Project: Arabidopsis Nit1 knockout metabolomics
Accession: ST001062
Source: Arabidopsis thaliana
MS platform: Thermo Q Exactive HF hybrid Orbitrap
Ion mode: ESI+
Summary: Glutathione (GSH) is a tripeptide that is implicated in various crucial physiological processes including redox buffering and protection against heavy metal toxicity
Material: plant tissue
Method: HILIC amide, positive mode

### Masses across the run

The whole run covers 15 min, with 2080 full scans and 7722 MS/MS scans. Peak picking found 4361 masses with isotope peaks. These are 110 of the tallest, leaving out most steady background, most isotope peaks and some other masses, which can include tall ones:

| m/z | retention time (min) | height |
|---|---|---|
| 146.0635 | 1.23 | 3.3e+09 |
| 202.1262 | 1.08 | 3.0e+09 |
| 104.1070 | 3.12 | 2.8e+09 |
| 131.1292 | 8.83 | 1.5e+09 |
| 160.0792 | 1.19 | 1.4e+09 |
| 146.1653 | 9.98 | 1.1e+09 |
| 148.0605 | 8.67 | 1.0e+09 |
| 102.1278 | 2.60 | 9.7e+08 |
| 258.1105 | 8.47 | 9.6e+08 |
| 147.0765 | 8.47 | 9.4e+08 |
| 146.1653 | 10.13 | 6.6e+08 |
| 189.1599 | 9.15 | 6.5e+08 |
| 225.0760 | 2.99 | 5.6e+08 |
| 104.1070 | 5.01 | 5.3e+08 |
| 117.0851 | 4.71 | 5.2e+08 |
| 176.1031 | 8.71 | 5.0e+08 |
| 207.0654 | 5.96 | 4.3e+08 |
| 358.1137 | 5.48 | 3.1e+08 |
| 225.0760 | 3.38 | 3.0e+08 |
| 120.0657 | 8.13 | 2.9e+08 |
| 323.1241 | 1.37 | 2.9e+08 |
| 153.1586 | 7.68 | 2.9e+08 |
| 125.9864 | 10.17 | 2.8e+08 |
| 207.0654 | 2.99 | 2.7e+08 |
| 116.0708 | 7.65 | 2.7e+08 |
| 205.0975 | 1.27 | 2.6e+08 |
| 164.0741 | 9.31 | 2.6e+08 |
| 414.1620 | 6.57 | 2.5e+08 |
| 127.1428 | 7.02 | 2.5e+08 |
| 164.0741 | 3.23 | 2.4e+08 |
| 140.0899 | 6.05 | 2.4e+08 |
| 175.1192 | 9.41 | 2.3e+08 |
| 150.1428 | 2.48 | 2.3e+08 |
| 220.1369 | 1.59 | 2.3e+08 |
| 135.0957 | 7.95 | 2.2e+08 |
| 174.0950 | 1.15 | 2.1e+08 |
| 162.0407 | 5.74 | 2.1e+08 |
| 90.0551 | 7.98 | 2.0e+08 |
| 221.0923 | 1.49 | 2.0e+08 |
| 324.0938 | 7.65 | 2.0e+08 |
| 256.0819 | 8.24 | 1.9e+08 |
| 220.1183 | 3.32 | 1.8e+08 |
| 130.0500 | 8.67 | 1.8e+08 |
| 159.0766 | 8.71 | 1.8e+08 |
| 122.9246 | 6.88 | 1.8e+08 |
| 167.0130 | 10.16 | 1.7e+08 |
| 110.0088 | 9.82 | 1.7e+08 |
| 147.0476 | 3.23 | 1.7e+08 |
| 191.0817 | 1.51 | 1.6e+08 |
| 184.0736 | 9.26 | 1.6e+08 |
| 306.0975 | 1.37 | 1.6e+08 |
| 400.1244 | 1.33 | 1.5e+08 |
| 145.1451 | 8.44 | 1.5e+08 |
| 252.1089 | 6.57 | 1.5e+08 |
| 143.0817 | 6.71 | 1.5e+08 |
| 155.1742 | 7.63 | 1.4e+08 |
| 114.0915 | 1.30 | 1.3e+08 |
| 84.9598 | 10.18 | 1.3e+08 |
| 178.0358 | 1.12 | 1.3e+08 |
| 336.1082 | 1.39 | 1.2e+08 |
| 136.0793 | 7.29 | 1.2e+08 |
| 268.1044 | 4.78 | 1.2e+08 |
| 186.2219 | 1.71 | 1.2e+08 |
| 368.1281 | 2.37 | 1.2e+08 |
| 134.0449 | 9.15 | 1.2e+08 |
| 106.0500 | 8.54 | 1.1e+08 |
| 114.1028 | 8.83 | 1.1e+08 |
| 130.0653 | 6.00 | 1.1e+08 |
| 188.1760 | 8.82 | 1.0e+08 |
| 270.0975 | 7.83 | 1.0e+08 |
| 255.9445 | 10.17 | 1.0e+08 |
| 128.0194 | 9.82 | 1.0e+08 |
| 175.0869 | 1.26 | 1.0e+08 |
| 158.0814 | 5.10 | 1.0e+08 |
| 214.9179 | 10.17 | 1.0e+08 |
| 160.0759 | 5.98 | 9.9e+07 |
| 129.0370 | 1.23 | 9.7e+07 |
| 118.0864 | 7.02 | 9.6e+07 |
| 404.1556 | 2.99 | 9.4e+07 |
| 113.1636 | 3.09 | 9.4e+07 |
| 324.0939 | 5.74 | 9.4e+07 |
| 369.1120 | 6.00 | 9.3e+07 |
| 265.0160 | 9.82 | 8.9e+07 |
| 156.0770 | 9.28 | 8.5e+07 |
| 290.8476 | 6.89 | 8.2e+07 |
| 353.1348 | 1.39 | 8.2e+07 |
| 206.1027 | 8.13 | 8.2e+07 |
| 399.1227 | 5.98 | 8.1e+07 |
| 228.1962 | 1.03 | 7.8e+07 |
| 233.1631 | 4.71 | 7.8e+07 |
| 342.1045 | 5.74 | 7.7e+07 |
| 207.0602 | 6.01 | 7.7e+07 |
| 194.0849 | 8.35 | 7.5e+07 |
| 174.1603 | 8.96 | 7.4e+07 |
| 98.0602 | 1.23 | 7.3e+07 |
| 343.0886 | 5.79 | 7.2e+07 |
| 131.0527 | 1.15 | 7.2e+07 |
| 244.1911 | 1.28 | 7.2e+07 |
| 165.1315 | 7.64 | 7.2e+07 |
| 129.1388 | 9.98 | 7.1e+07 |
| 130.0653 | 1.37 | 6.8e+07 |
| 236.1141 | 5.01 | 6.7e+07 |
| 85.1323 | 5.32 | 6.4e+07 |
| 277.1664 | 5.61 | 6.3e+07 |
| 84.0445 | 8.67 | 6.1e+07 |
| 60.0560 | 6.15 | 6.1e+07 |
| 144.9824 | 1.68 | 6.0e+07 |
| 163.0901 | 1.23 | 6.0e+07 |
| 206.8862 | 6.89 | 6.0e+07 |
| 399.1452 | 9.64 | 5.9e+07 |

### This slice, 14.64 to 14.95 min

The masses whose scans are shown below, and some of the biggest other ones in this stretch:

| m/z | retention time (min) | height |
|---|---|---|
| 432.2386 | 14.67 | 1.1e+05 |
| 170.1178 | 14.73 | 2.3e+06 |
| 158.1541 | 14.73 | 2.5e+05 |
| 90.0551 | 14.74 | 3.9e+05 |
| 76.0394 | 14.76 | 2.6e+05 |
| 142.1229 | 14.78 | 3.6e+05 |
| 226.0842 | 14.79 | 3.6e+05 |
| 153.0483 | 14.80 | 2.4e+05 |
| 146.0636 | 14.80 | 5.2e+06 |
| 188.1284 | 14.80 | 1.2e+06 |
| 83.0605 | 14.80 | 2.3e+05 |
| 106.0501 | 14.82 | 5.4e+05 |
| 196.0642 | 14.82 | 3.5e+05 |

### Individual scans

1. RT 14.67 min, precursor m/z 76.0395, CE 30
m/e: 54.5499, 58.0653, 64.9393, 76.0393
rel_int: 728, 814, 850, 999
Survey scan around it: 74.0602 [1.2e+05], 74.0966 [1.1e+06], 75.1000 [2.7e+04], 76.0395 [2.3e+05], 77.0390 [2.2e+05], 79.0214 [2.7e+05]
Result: Ion formula probably C2H6NO2+. This scan alone may not settle the call. Much of the strong signal is not assigned to this ion.

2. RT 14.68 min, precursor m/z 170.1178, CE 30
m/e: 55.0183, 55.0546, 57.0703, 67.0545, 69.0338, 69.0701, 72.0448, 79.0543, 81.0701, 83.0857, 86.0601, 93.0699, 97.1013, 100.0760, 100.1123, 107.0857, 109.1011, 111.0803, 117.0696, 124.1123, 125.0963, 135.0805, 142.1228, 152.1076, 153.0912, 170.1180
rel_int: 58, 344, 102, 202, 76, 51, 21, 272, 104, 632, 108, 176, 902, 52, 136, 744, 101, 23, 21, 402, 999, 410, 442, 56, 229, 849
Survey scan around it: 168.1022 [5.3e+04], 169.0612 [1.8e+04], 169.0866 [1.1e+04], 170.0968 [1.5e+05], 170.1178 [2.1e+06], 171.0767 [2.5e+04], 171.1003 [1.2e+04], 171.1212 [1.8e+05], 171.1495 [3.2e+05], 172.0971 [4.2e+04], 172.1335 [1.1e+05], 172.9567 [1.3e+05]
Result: Composition C9H16NO2+; not identified further. Confidence 1.00.
Assigned peaks: 170.1180 C9H16NO2+ precursor; 153.0912 C9H13O2+ (loss of NH3); 152.1076 C9H14NO+ (loss of H2O); 142.1228 C8H16NO+ (loss of CO); 135.0805 C9H11O+ (loss of H2O + NH3); 125.0963 C8H13O+ (loss of CH3NO); 124.1123 C8H14N+ (loss of CH2O2); 109.1011 C8H13+ (loss of CH3NO2); 107.0857 C8H11+ (loss of CH5NO2); 100.1123 C6H14N+ (loss of C3H2O2); 100.0760 C5H10NO+ (loss of C4H6O); 97.1013 C7H13+ (loss of C2H3NO2); 93.0699 C7H9+ (loss of C2H7NO2); 86.0601 C4H8NO+ (loss of C5H8O); 83.0857 C6H11+ (loss of C3H5NO2); 81.0701 C6H9+ (loss of C3H7NO2); 79.0543 C6H7+ (loss of C3H9NO2); 69.0701 C5H9+; 69.0338 C4H5O+; 67.0545 C5H7+; 57.0703 C4H9+; 55.0546 C4H7+; 55.0183 C3H3O+

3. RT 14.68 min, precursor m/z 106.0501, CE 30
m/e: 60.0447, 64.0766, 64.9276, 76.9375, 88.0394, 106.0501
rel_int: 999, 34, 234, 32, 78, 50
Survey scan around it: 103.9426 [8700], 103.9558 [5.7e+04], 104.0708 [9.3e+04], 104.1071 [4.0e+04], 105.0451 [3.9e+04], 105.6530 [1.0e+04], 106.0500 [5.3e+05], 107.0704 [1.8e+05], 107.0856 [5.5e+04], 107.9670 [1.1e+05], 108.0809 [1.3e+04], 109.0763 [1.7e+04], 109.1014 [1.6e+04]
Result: Composition C3H8NO3+; not identified further. Confidence 1.00.
Assigned peaks: 106.0501 C3H8NO3+ precursor; 88.0394 C3H6NO2+ (loss of H2O); 60.0447 C2H6NO+ (loss of CH2O2)

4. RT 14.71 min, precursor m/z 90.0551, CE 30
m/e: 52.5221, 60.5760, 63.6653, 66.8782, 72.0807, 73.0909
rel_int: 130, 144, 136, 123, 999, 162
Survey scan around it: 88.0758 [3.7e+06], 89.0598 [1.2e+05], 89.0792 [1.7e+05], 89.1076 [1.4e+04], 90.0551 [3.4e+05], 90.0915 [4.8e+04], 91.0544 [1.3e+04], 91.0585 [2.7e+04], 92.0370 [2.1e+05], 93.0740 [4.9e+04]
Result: Composition C3H8NO2+; not identified further. This scan alone may not settle the call. Much of the strong signal is not assigned to this ion.

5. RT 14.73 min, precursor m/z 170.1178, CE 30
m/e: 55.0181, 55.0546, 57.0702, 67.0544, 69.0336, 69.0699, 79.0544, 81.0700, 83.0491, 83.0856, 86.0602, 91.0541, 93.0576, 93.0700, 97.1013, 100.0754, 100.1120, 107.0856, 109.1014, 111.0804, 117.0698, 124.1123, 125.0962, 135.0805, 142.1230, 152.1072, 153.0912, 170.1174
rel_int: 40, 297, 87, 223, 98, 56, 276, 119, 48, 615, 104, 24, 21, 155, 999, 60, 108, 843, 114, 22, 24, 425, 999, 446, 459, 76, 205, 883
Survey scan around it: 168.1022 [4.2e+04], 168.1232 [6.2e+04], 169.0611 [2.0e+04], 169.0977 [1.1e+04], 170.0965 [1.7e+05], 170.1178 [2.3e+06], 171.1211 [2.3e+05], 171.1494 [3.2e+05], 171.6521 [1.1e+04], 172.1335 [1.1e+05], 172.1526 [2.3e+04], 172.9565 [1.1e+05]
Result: Composition C9H16NO2+; not identified further. Confidence 1.00.
Assigned peaks: 170.1174 C9H16NO2+ precursor; 153.0912 C9H13O2+ (loss of NH3); 152.1072 C9H14NO+ (loss of H2O); 142.1230 C8H16NO+ (loss of CO); 135.0805 C9H11O+ (loss of H2O + NH3); 125.0962 C8H13O+ (loss of CH3NO); 124.1123 C8H14N+ (loss of CH2O2); 109.1014 C8H13+ (loss of CH3NO2); 107.0856 C8H11+ (loss of CH5NO2); 100.1120 C6H14N+ (loss of C3H2O2); 100.0754 C5H10NO+ (loss of C4H6O); 97.1013 C7H13+ (loss of C2H3NO2); 93.0700 C7H9+ (loss of C2H7NO2); 86.0602 C4H8NO+ (loss of C5H8O); 83.0856 C6H11+ (loss of C3H5NO2); 83.0491 C5H7O+ (loss of C4H9NO); 81.0700 C6H9+ (loss of C3H7NO2); 79.0544 C6H7+ (loss of C3H9NO2); 69.0699 C5H9+; 69.0336 C4H5O+; 67.0544 C5H7+; 57.0702 C4H9+; 55.0546 C4H7+

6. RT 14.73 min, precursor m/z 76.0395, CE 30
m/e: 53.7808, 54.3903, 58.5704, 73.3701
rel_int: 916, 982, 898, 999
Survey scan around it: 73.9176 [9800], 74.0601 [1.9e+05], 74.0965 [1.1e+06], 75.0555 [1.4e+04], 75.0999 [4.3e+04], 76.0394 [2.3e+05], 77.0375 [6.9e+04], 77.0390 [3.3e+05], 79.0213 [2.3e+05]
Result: Ion formula probably C2H6NO2+. This scan alone may not settle the call. Much of the strong signal is not assigned to this ion.

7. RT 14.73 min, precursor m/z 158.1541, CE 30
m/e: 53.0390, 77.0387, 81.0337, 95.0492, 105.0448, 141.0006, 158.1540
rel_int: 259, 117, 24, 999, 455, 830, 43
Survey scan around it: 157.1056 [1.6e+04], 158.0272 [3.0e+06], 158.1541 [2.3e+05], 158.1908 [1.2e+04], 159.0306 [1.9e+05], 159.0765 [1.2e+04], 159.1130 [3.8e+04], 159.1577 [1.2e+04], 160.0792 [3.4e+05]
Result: Ion formula probably C9H20NO+. This spectrum alone may not be enough to confirm it. Much of the strong signal is not assigned to this ion. The spectrum may be mixed.

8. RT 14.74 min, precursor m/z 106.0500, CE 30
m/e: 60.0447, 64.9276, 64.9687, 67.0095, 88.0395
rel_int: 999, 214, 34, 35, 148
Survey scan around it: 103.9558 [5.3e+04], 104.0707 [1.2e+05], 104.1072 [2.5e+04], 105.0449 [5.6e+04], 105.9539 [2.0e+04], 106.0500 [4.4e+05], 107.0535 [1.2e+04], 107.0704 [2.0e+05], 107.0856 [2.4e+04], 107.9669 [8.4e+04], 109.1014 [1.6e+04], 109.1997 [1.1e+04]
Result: Composition C3H8NO3+; not identified further. Confidence 1.00.
Assigned peaks: 88.0395 C3H6NO2+ (loss of H2O); 60.0447 C2H6NO+ (loss of CH2O2)

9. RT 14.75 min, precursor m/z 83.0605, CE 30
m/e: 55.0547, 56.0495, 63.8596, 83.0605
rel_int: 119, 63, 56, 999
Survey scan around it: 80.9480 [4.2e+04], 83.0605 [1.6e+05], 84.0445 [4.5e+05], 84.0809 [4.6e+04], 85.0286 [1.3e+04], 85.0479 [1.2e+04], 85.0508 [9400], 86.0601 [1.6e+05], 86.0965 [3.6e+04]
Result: Ion C4H7N2+, likely [M+H]+ of C4H6N2; structure open.

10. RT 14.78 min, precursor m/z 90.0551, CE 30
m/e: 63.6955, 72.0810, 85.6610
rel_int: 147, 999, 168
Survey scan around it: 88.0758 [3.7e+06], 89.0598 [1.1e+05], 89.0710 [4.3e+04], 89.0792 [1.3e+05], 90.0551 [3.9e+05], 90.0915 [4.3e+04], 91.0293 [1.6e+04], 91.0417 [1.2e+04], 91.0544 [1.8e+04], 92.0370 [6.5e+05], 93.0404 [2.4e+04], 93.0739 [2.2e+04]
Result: Composition C3H8NO2+; not identified further. This scan alone may not settle the call. Much of the strong signal is not assigned to this ion.

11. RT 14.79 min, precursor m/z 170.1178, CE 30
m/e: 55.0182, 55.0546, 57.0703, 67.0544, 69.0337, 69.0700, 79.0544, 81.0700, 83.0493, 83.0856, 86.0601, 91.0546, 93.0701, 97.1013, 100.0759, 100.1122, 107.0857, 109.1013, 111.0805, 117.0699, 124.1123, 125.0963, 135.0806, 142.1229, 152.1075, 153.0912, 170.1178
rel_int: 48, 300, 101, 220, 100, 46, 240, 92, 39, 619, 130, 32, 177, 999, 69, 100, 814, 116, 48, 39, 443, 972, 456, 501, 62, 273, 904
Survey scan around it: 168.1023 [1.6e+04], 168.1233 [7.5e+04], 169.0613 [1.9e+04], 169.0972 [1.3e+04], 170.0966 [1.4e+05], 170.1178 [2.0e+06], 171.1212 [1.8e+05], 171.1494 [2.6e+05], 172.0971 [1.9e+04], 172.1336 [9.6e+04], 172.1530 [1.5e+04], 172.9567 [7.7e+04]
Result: Composition C9H16NO2+; not identified further. Confidence 1.00.
Assigned peaks: 170.1178 C9H16NO2+ precursor; 153.0912 C9H13O2+ (loss of NH3); 152.1075 C9H14NO+ (loss of H2O); 142.1229 C8H16NO+ (loss of CO); 135.0806 C9H11O+ (loss of H2O + NH3); 125.0963 C8H13O+ (loss of CH3NO); 124.1123 C8H14N+ (loss of CH2O2); 111.0805 C7H11O+ (loss of C2H5NO); 109.1013 C8H13+ (loss of CH3NO2); 107.0857 C8H11+ (loss of CH5NO2); 100.1122 C6H14N+ (loss of C3H2O2); 100.0759 C5H10NO+ (loss of C4H6O); 97.1013 C7H13+ (loss of C2H3NO2); 93.0701 C7H9+ (loss of C2H7NO2); 86.0601 C4H8NO+ (loss of C5H8O); 83.0856 C6H11+ (loss of C3H5NO2); 81.0700 C6H9+ (loss of C3H7NO2); 79.0544 C6H7+ (loss of C3H9NO2); 69.0700 C5H9+; 69.0337 C4H5O+; 67.0544 C5H7+; 57.0703 C4H9+; 55.0546 C4H7+; 55.0182 C3H3O+

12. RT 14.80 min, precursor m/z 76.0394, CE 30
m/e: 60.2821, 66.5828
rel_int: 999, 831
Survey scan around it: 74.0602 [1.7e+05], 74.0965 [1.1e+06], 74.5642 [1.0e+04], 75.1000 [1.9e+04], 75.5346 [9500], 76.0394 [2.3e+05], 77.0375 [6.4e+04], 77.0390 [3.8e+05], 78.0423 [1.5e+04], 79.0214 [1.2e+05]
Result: Ion formula probably C2H6NO2+. This scan alone may not settle the call. Much of the strong signal is not assigned to this ion.

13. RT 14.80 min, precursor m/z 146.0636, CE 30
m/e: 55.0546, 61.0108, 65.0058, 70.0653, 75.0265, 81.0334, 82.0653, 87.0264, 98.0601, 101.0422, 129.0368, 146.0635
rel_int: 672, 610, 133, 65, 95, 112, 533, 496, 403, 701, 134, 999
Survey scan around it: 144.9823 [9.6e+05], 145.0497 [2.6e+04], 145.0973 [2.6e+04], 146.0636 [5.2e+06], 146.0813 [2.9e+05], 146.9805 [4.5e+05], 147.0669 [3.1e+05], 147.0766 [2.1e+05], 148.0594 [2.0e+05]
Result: Composition C6H12NOS+; not identified further. Confidence 1.00.
Assigned peaks: 146.0635 C6H12NOS+ precursor; 129.0368 C6H9OS+ (loss of NH3); 101.0422 C5H9S+ (loss of CH3NO); 98.0601 C5H8NO+ (loss of CH4S); 87.0264 C4H7S+ (loss of C2H5NO); 82.0653 C5H8N+ (loss of CH4OS); 81.0334 C5H5O+; 75.0265 C3H7S+ (loss of C3H5NO); 70.0653 C4H8N+ (loss of C2H4OS); 65.0058 CH5OS+ (loss of C5H7N); 61.0108 C2H5S+ (loss of C4H7NO); 55.0546 C4H7+ (loss of C2H5NOS)

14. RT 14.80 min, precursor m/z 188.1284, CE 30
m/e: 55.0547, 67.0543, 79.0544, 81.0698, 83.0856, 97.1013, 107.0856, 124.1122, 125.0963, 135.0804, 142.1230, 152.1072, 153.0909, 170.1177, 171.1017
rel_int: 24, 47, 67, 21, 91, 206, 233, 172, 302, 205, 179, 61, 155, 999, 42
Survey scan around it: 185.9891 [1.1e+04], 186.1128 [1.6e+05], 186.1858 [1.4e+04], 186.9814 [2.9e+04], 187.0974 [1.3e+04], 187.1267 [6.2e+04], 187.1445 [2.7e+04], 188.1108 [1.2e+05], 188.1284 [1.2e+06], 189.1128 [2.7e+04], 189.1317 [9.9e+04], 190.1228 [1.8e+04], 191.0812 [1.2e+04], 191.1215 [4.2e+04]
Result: Composition C9H18NO3+; not identified further. Confidence 1.00. Class: Fatty Acyls.
Assigned peaks: 171.1017 C9H15O3+ (loss of NH3); 170.1177 C9H16NO2+ (loss of H2O); 153.0909 C9H13O2+ (loss of H2O + NH3); 152.1072 C9H14NO+ (loss of 2 H2O); 142.1230 C8H16NO+ (loss of CH2O2); 135.0804 C9H11O+ (loss of 2 H2O + NH3); 125.0963 C8H13O+ (loss of CH5NO2); 124.1122 C8H14N+ (loss of CH2O2 + H2O); 107.0856 C8H11+; 97.1013 C7H13+ (loss of C2H5NO3); 83.0856 C6H11+; 79.0544 C6H7+; 67.0543 C5H7+

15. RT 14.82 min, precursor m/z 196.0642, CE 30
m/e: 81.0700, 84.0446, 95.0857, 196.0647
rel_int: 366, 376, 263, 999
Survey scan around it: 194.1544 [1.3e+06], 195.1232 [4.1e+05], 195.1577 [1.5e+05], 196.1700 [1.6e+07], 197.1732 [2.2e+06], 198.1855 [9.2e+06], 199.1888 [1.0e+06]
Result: Ion C6H14NO4S+, likely [M+H]+ of C6H13NO4S; structure open. This scan alone may not settle the call. Confidence 0.79. The spectrum may be mixed.
Structure candidates for C6H13NO4S [M+H]+, most likely first: MES, O=S(=O)(O)CCN1CCOCC1 10%; something else 90%
Assigned peaks: 196.0647 C6H14NO4S+ precursor; 84.0446 C4H6NO+; 81.0700 C6H9+

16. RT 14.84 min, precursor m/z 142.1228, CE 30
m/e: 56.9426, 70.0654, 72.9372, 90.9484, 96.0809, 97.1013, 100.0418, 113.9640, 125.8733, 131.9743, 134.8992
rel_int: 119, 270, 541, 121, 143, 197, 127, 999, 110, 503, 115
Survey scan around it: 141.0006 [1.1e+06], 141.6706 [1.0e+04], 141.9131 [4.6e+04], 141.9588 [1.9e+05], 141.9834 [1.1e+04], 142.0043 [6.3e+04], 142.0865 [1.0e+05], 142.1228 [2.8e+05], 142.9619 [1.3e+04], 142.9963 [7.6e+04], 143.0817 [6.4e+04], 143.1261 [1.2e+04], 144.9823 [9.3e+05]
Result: Composition C8H16NO+; not identified further. Possibly formed in the source. Much of the strong signal is not assigned to this ion. The spectrum may be mixed.

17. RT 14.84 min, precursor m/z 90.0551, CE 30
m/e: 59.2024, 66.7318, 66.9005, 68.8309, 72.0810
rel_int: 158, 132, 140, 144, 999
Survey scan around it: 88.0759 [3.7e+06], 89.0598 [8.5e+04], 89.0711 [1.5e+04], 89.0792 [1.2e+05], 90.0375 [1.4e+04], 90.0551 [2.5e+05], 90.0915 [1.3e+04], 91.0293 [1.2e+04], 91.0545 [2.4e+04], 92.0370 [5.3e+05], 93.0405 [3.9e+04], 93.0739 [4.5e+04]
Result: Composition C3H8NO2+; not identified further. This scan alone may not settle the call. Much of the strong signal is not assigned to this ion.

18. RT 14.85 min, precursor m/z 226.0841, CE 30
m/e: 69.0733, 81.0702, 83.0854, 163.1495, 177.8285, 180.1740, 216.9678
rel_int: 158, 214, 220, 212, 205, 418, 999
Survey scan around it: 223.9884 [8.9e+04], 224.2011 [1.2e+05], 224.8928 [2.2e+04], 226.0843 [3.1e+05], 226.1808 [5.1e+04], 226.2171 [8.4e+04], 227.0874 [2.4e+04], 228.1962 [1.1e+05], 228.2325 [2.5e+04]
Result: Composition C9H17KNO3+; not identified further. Another ion of the same compound would help confirm this.

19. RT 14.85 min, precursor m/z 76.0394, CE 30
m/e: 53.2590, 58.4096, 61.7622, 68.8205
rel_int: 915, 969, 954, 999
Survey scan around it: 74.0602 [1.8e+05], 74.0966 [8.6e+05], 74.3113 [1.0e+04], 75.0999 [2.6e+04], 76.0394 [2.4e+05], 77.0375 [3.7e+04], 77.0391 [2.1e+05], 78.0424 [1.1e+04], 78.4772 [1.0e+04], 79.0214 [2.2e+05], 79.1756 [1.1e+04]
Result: Ion formula probably C2H6NO2+. This scan alone may not settle the call. Much of the strong signal is not assigned to this ion.

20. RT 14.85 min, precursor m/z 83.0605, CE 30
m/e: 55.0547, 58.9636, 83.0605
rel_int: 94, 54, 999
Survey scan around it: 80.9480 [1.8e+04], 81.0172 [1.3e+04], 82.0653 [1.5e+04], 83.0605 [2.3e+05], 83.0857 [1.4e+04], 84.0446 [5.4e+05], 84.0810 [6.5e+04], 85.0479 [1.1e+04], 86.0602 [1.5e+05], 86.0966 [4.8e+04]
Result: Composition C4H7N2+; not identified further. This scan alone may not settle the call.

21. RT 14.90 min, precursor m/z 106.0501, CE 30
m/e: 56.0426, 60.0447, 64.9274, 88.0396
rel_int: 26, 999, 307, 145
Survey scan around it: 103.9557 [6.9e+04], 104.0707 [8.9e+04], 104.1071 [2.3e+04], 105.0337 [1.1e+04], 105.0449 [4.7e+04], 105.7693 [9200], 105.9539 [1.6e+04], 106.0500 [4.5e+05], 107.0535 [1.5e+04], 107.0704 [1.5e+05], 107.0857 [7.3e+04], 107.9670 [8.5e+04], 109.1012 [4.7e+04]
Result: [M+H]+ of C3H7NO3; best candidate, uncertain: SERINE, NC(CO)C(=O)O. Confidence 0.62. Class: Carboxylic acids and derivatives.
Structure candidates for C3H7NO3 [M+H]+, most likely first: SERINE, NC(CO)C(=O)O 62%; something else 38%
Assigned peaks: 88.0396 C3H6NO2+ (loss of H2O); 60.0447 C2H6NO+ (loss of CH2O2)

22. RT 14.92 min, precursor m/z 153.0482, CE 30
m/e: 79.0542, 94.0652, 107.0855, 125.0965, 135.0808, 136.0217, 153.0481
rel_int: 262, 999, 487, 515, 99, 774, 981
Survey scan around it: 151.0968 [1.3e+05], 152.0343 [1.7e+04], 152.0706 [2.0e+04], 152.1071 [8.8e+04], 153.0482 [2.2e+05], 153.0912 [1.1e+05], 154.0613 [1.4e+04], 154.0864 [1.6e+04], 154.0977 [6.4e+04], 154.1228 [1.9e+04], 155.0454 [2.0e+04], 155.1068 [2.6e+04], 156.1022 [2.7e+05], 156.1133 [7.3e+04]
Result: Likely 1-Phenyl-2-thiourea, NC(=S)Nc1ccccc1 or a close isomer (C7H8N2S, [M+H]+). Confidence 0.86.
Structure candidates for C7H8N2S [M+H]+, most likely first: 1-Phenyl-2-thiourea, NC(=S)Nc1ccccc1 47%; something else 53%
Assigned peaks: 153.0481 C7H9N2S+ precursor; 136.0217 C7H6NS+ (loss of NH3); 94.0652 C6H8N+ (loss of CHNS); 79.0542 C6H7+ (loss of CH2N2S)

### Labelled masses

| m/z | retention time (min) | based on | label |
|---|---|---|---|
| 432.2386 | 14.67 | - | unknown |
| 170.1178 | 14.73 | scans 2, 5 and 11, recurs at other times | C9H16NO2+ (perhaps background, or a peak's tail) |
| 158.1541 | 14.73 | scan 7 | tentatively C9H20NO+ (the spectrum may be mixed) |
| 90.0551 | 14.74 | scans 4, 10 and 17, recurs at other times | probably C3H8NO2+ (the spectrum may be mixed) (perhaps background, or a peak's tail) |
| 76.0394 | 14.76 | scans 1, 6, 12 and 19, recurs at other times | tentatively C2H6NO2+ (the spectrum may be mixed) (perhaps background, or a peak's tail) |
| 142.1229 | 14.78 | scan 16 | probably C8H16NO+ (the spectrum may be mixed) |
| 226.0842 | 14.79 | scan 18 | probably C9H17KNO3+ |
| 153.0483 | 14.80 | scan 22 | likely 1-Phenyl-2-thiourea or an isomer, C7H8N2S [M+H]+ |
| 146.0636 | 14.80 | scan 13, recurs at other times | C6H12NOS+ (perhaps background, or a peak's tail) |
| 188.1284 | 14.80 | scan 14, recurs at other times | C9H18NO3+ (perhaps background, or a peak's tail) |
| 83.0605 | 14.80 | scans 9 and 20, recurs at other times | probably C4H6N2 [M+H]+ (perhaps background, or a peak's tail) |
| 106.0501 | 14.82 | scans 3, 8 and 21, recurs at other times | tentatively SERINE, C3H7NO3 [M+H]+ (perhaps background, or a peak's tail) |
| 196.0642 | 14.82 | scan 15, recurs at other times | probably C6H13NO4S [M+H]+ (the spectrum may be mixed) (perhaps background, or a peak's tail) |